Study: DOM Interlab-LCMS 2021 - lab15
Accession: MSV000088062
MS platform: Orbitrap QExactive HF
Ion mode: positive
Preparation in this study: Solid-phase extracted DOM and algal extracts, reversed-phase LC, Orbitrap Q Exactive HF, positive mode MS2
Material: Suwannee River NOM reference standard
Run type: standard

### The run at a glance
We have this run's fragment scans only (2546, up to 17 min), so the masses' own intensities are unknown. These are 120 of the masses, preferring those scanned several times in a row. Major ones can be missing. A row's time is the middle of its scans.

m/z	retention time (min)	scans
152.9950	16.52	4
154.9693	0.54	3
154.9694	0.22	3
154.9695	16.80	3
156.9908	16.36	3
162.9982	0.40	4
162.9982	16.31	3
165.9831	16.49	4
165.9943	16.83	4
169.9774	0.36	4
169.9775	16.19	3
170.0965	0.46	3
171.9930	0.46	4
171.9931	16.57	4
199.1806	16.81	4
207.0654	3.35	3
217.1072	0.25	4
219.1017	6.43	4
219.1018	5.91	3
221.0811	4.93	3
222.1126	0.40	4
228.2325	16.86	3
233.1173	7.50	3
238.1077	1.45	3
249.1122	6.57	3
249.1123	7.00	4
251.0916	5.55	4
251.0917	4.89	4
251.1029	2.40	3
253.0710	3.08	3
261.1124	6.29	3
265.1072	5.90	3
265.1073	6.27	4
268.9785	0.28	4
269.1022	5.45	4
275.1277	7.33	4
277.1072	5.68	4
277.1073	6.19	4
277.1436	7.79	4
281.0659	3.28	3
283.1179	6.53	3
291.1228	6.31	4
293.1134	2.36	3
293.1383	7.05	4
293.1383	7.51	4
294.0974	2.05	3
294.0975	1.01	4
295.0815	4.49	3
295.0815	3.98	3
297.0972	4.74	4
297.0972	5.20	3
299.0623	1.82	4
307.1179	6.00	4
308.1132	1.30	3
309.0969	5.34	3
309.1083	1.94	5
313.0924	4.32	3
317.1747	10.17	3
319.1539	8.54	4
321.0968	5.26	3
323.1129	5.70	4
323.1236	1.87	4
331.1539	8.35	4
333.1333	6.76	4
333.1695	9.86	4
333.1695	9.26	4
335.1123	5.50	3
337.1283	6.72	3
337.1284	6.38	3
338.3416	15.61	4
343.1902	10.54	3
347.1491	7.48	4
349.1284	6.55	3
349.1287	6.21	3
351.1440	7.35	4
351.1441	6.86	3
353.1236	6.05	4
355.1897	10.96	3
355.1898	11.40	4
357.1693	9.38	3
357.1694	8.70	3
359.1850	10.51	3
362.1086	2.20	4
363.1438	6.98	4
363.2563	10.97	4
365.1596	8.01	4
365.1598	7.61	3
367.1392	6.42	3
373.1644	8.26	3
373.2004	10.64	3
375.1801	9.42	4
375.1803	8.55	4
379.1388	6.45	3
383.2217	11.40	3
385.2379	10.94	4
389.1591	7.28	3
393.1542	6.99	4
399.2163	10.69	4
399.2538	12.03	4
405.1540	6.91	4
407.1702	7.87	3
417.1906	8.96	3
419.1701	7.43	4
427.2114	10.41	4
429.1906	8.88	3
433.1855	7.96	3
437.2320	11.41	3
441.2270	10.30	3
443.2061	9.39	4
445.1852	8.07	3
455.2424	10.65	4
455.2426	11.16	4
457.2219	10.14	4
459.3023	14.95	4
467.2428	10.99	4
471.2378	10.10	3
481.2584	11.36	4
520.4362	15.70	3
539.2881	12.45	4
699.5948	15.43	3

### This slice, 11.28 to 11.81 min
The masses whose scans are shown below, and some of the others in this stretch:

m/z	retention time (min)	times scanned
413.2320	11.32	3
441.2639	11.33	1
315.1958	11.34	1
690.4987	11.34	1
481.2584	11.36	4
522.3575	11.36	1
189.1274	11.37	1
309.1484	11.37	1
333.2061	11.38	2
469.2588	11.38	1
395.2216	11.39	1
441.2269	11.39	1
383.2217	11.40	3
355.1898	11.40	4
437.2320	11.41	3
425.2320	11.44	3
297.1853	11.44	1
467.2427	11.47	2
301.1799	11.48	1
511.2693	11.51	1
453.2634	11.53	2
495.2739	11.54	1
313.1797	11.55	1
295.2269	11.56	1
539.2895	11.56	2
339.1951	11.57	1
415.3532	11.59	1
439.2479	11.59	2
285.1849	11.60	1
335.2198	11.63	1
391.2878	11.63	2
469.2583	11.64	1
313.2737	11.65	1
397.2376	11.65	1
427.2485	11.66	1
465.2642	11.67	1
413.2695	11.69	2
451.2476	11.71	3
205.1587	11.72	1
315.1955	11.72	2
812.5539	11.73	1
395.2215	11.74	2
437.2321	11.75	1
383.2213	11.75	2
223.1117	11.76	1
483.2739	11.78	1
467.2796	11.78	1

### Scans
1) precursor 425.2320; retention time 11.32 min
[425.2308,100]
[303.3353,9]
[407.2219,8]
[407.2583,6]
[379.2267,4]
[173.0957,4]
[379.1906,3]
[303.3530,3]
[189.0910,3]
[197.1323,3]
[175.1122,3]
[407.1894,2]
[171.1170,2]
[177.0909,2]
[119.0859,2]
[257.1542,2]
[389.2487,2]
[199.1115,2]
By mass alone: 171.1170 C13H15+, 119.0859 C9H11+. No confident formula. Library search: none.

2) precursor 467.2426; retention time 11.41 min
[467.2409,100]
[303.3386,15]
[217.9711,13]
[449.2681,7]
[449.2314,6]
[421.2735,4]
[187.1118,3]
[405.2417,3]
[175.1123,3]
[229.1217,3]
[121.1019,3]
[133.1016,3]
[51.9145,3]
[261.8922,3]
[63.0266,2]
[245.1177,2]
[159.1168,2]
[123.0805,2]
By mass alone: 133.1016 C10H13+, 121.1019 C9H13+. No confident formula. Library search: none.

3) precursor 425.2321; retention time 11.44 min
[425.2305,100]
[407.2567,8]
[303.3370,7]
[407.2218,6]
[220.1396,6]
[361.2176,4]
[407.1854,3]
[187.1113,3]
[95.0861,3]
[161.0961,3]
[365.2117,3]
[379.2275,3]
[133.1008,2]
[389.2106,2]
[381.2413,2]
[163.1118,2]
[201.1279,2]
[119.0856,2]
Mass differences fit CH2O2 to 379.2275, C2H4O2 to 365.2117, CH2O2 + H2O to 361.2176. By mass alone: 119.0856 C9H11+, 95.0861 C7H11+. No confident formula. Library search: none.

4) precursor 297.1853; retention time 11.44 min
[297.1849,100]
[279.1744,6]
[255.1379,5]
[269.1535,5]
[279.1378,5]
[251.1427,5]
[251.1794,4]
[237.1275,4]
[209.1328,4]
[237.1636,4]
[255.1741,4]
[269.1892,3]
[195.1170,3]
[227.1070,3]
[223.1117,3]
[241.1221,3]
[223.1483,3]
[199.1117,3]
Ion formula C20H25O2+; adduct and structure open.

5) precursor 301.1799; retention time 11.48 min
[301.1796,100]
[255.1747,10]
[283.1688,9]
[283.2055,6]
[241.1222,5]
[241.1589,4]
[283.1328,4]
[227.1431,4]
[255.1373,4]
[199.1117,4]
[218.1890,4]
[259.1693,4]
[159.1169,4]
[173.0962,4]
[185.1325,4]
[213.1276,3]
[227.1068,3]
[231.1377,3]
Ion formula C19H25O3+; adduct and structure open.
Peak formulas, by exact mass:
  301.1796 = C19H25O3+ precursor
  255.1747 = C18H23O+ (CH2O2 lost)
  241.1589 = C17H21O+ (C2H4O2 lost)
  227.1431 = C16H19O+ (C3H6O2 lost)
  227.1068 = C15H15O2+ (C4H10O lost)
  213.1276 = C15H17O+ (C4H8O2 lost)
  199.1117 = C14H15O+
  185.1325 = C14H17+
  173.0962 = C12H13O+
  159.1169 = C12H15+

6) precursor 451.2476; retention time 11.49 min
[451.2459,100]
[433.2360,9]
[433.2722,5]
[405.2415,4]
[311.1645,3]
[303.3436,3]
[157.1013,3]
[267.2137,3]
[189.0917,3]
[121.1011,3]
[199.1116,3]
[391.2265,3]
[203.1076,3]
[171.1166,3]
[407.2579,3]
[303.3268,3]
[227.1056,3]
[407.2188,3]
By mass alone: 157.1013 C12H13+, 121.1011 C9H13+. No confident formula. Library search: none.

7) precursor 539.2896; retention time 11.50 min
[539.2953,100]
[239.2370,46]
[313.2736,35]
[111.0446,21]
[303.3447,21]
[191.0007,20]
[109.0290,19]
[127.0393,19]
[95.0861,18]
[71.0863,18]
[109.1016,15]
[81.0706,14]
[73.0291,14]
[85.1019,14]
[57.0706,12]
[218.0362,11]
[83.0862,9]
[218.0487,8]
By mass alone: 127.0393 C6H7O3+, 111.0446 C6H7O2+, 109.1016 C8H13+, 109.0290 C6H5O2+, 95.0861 C7H11+, 85.1019 C6H13+, 83.0862 C6H11+, 81.0706 C6H9+, 73.0291 C3H5O2+, 71.0863 C5H11+, 57.0706 C4H9+. Formula candidates: C26H43N4O6S+, score 0.11. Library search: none.

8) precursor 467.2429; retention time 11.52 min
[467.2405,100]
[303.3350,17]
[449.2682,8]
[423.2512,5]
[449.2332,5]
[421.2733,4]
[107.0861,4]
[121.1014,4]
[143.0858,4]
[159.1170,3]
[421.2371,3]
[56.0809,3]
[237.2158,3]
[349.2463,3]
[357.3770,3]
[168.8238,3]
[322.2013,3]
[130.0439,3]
Mass differences fit H2O to 449.2332. By mass alone: 159.1170 C12H15+, 143.0858 C11H11+, 121.1014 C9H13+, 107.0861 C8H11+. No confident formula. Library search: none.

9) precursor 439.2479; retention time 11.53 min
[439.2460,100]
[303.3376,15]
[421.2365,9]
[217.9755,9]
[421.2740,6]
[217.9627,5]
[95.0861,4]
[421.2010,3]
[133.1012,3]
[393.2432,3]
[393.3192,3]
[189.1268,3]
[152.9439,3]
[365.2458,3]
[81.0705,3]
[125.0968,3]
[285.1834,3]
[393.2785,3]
Mass differences fit CH2O2 to 393.2432. By mass alone: 133.1012 C10H13+, 125.0968 C8H13O+, 95.0861 C7H11+, 81.0705 C6H9+. No confident formula. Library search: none.

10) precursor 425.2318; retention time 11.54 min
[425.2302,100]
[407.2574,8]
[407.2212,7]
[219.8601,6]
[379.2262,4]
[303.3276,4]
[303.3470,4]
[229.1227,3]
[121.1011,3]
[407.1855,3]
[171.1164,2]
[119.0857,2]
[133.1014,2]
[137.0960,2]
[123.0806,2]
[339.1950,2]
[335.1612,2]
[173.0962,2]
By mass alone: 133.1014 C10H13+, 123.0806 C8H11O+, 121.1011 C9H13+, 119.0857 C9H11+. No confident formula. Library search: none.

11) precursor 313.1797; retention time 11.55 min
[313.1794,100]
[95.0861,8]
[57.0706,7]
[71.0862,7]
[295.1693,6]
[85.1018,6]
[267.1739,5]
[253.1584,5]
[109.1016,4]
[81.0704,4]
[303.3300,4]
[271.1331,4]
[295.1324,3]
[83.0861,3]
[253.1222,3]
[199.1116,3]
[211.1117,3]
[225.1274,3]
Ion formula C20H25O3+; adduct and structure open.
Peak formulas, by exact mass:
  313.1794 = C20H25O3+ precursor
  271.1331 = C17H19O3+ (C3H6 lost)
  225.1274 = C16H17O+ (C4H8O2 lost)
  211.1117 = C15H15O+
  199.1116 = C14H15O+
  109.1016 = C8H13+
  95.0861 = C7H11+
  85.1018 = C6H13+
  83.0861 = C6H11+
  81.0704 = C6H9+
  71.0862 = C5H11+
  57.0706 = C4H9+

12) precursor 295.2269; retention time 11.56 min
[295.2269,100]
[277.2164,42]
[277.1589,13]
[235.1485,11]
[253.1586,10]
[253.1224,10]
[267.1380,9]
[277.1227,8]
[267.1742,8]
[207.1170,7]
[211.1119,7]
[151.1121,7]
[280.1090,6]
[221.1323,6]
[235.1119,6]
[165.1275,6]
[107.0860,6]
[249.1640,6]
Ion formula C18H31O3+; adduct and structure open.

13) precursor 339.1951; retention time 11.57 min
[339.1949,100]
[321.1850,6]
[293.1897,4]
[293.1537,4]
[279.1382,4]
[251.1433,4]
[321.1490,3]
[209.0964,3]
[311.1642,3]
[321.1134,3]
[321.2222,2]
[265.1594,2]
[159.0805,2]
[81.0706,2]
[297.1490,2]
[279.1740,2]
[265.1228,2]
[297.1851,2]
Ion formula C22H27O3+; adduct and structure open.
Peak formulas, by exact mass:
  339.1949 = C22H27O3+ precursor
  297.1851 = C20H25O2+ (C2H2O lost)
  297.1490 = C19H21O3+ (C3H6 lost)
  279.1382 = C19H19O2+ (C3H8O lost)
  265.1594 = C19H21O+ (C3H6O2 lost)
  265.1228 = C18H17O2+ (C4H10O lost)
  251.1433 = C18H19O+ (C4H8O2 lost)
  209.0964 = C15H13O+
  159.0805 = C11H11O+
  81.0706 = C6H9+

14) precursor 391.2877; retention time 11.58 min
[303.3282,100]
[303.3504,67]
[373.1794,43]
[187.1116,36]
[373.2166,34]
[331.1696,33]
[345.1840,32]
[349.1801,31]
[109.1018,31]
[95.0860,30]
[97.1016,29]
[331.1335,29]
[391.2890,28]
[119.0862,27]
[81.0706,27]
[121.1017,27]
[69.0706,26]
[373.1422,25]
By mass alone: 121.1017 C9H13+, 119.0862 C9H11+, 109.1018 C8H13+, 97.1016 C7H13+, 95.0860 C7H11+, 81.0706 C6H9+, 69.0706 C5H9+. No confident formula. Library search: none.

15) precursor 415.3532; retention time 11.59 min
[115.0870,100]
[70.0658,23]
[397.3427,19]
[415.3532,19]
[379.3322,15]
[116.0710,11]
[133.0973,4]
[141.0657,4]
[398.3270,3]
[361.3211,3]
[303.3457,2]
Ion C23H47N2O4+, likely [M+H]+ of C23H46N2O4; structure open.
Peak formulas, by exact mass:
  415.3532 = C23H47N2O4+ precursor
  397.3427 = C23H45N2O3+ (H2O lost)
  379.3322 = C23H43N2O2+ (2 H2O lost)
  133.0973 = C5H13N2O2+
  116.0710 = C5H10NO2+
  115.0870 = C5H11N2O+
  70.0658 = C4H8N+
Structure candidates for C23H46N2O4 [M+H]+, most likely first:
  0.20 3-hydroxyoctadecanoyl ornithine, CCCCCCCCCCCCCCCC(O)CC(=O)NC(CCCN)C(=O)O
  0.80 not listed

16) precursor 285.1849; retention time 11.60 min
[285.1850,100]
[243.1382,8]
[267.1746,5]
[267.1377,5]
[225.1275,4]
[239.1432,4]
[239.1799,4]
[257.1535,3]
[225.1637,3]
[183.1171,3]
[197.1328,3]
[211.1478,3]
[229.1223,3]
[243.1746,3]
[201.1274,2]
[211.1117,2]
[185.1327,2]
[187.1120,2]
Ion formula C19H25O2+; adduct and structure open.
Peak formulas, by exact mass:
  285.1850 = C19H25O2+ precursor
  267.1746 = C19H23O+ (H2O lost)
  243.1746 = C17H23O+ (C2H2O lost)
  243.1382 = C16H19O2+ (C3H6 lost)
  239.1799 = C18H23+ (CH2O2 lost)
  239.1432 = C17H19O+ (C2H6O lost)
  229.1223 = C15H17O2+ (C4H8 lost)
  225.1275 = C16H17O+ (C3H8O lost)
  211.1117 = C15H15O+ (C4H10O lost)
  201.1274 = C14H17O+ (C5H8O lost)
  197.1328 = C15H17+ (C4H8O2 lost)
  187.1120 = C13H15O+ (C6H10O lost)
  185.1327 = C14H17+
  183.1171 = C14H15+

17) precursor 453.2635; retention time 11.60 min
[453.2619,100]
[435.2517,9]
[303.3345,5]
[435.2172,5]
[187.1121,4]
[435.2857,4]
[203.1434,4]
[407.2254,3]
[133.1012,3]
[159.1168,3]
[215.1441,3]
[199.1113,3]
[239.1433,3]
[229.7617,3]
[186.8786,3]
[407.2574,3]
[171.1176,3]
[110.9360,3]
By mass alone: 171.1176 C13H15+, 133.1012 C10H13+. No confident formula. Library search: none.

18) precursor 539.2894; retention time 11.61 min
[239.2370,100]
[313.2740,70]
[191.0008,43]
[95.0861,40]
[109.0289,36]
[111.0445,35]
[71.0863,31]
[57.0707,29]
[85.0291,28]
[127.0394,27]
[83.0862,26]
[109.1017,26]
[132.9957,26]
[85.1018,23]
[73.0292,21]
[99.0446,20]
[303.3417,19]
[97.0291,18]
By mass alone: 127.0394 C6H7O3+, 111.0445 C6H7O2+, 109.1017 C8H13+, 109.0289 C6H5O2+, 99.0446 C5H7O2+, 97.0291 C5H5O2+, 95.0861 C7H11+, 85.1018 C6H13+, 85.0291 C4H5O2+, 83.0862 C6H11+, 73.0292 C3H5O2+, 71.0863 C5H11+, 57.0707 C4H9+. Formula candidates: C26H43N4O6S+, score 0.10. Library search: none.

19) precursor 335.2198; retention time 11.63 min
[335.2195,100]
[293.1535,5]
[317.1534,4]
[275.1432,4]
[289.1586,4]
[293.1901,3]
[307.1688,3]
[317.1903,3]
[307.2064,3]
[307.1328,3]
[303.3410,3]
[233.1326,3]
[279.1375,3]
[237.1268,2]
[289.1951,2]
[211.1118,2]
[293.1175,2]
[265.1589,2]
Best ion formula, uncertain: C18H32NaO4+. This spectrum alone may not be enough to confirm it.

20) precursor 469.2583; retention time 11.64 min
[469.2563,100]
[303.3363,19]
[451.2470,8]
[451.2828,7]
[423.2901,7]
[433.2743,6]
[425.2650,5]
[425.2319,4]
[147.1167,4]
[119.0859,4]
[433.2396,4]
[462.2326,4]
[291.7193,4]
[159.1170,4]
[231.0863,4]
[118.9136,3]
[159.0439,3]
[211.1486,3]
Mass differences fit 2 H2O to 433.2396. By mass alone: 159.1170 C12H15+, 119.0859 C9H11+. No confident formula. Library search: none.

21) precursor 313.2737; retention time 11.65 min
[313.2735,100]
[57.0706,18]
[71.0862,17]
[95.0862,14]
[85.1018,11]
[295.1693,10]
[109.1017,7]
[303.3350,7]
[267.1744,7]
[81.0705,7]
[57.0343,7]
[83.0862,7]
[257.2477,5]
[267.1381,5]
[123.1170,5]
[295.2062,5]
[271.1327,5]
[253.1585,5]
A weak lead: MG 16:0, C19H38O4, [M+H-H2O]+.
Peak formulas, by exact mass:
  313.2735 = C19H37O3+ precursor
  257.2477 = C16H33O2+ (C3H4O lost)
  123.1170 = C9H15+
  109.1017 = C8H13+
  95.0862 = C7H11+
  85.1018 = C6H13+
  83.0862 = C6H11+
  81.0705 = C6H9+
  71.0862 = C5H11+
  57.0706 = C4H9+
  57.0343 = C3H5O+

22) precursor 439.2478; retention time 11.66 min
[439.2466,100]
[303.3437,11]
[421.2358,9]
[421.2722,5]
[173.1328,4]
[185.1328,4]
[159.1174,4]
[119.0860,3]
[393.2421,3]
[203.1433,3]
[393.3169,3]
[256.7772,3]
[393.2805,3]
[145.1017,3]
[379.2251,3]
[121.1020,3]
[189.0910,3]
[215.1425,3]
By mass alone: 173.1328 C13H17+, 159.1174 C12H15+, 145.1017 C11H13+, 121.1020 C9H13+, 119.0860 C9H11+. No confident formula. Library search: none.

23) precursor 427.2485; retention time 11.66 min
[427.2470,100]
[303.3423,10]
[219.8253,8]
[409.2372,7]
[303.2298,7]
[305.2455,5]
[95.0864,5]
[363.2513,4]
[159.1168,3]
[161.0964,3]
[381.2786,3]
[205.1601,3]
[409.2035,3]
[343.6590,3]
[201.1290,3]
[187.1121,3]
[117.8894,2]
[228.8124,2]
By mass alone: 95.0864 C7H11+. No confident formula. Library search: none.

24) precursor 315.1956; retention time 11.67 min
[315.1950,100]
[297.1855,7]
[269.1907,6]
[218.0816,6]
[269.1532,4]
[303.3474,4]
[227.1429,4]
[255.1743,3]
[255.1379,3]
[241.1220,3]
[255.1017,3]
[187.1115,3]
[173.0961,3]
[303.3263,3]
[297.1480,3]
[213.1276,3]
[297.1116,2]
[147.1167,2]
Ion formula C20H27O3+; adduct and structure open.
Peak formulas, by exact mass:
  315.1950 = C20H27O3+ precursor
  297.1855 = C20H25O2+ (H2O lost)
  269.1907 = C19H25O+ (CH2O2 lost)
  213.1276 = C15H17O+
  173.0961 = C12H13O+
  147.1167 = C11H15+

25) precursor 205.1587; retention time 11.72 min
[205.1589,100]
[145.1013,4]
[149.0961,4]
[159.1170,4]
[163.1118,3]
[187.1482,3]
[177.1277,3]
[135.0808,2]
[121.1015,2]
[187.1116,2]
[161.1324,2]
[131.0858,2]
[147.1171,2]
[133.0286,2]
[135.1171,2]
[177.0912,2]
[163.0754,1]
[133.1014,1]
Ion formula C14H21O+; adduct and structure open.
Peak formulas, by exact mass:
  205.1589 = C14H21O+ precursor
  187.1482 = C14H19+ (H2O lost)
  177.1277 = C12H17O+ (C2H4 lost)
  163.1118 = C11H15O+ (C3H6 lost)
  161.1324 = C12H17+ (C2H4O lost)
  159.1170 = C12H15+ (C2H6O lost)
  149.0961 = C10H13O+ (C4H8 lost)
  147.1171 = C11H15+ (C3H6O lost)
  145.1013 = C11H13+ (C3H8O lost)
  135.1171 = C10H15+ (C4H6O lost)
  135.0808 = C9H11O+ (C5H10 lost)
  133.1014 = C10H13+ (C4H8O lost)
  131.0858 = C10H11+ (C4H10O lost)
  121.1015 = C9H13+ (C5H8O lost)

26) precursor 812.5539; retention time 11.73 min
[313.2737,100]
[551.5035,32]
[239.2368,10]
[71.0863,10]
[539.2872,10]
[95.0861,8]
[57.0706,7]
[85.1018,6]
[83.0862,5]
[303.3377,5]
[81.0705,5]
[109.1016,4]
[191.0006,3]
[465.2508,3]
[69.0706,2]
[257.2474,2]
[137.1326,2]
sulfoquinovosyldiacylglycerol; SQDG 16:0_16:0; C41H78O12S; [M+NH4]+. The spectrum gives chain length, not branching or attachment site.
Peak formulas, by exact mass:
  109.1016 = C8H13+
  95.0861 = C7H11+
  85.1018 = C6H13+
  83.0862 = C6H11+
  81.0705 = C6H9+
  71.0863 = C5H11+
  57.0706 = C4H9+

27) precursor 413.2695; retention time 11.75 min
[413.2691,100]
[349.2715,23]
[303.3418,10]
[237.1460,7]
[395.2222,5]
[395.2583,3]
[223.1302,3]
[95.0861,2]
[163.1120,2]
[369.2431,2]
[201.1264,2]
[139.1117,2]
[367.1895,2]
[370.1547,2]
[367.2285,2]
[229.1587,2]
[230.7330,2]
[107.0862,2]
By mass alone: 107.0862 C8H11+, 95.0861 C7H11+. No confident formula. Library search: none.

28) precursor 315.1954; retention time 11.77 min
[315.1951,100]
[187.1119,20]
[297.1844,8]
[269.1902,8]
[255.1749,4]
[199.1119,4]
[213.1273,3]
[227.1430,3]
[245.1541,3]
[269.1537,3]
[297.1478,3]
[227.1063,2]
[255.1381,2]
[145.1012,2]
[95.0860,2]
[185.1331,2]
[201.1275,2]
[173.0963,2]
Ion formula C20H27O3+; adduct and structure open.
Peak formulas, by exact mass:
  315.1951 = C20H27O3+ precursor
  269.1902 = C19H25O+ (CH2O2 lost)
  269.1537 = C18H21O2+ (C2H6O lost)
  255.1749 = C18H23O+ (C2H4O2 lost)
  255.1381 = C17H19O2+ (C3H8O lost)
  245.1541 = C16H21O2+ (C4H6O lost)
  201.1275 = C14H17O+
  199.1119 = C14H15O+
  187.1119 = C13H15O+
  185.1331 = C14H17+
  173.0963 = C12H13O+
  145.1012 = C11H13+
  95.0860 = C7H11+

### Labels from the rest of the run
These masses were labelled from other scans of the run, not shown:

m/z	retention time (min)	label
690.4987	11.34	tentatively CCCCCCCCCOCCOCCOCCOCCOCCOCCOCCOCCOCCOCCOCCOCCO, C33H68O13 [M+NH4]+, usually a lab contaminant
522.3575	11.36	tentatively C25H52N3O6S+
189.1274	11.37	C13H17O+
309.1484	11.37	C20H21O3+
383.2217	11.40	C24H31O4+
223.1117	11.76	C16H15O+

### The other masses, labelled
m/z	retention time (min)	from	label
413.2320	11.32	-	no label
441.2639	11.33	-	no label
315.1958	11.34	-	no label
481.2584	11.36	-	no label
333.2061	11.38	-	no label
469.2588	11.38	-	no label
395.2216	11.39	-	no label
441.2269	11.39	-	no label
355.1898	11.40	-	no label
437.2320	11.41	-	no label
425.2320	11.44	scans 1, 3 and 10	no label
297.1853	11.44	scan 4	probably C20H25O2+
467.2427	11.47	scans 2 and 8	no label
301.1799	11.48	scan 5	C19H25O3+
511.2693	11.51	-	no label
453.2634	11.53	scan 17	no label
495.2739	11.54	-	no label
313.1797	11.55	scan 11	C20H25O3+
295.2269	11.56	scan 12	probably C18H31O3+
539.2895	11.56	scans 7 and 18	no label
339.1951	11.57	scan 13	C22H27O3+
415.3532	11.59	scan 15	probably C23H46N2O4 [M+H]+
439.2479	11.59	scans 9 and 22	no label
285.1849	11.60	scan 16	C19H25O2+
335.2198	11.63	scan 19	tentatively C18H32NaO4+
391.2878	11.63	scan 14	no label
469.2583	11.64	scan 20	no label
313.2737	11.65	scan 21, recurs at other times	tentatively MG 16:0, C19H38O4 [M+H-H2O]+ (perhaps background, or a peak's tail)
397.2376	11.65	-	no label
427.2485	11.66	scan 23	no label
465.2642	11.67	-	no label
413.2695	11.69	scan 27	no label
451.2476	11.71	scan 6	no label
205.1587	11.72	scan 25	C14H21O+
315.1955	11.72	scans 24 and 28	C20H27O3+
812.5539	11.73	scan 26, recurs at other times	SQDG 16:0_16:0, C41H78O12S [M+NH4]+ (perhaps background, or a peak's tail)
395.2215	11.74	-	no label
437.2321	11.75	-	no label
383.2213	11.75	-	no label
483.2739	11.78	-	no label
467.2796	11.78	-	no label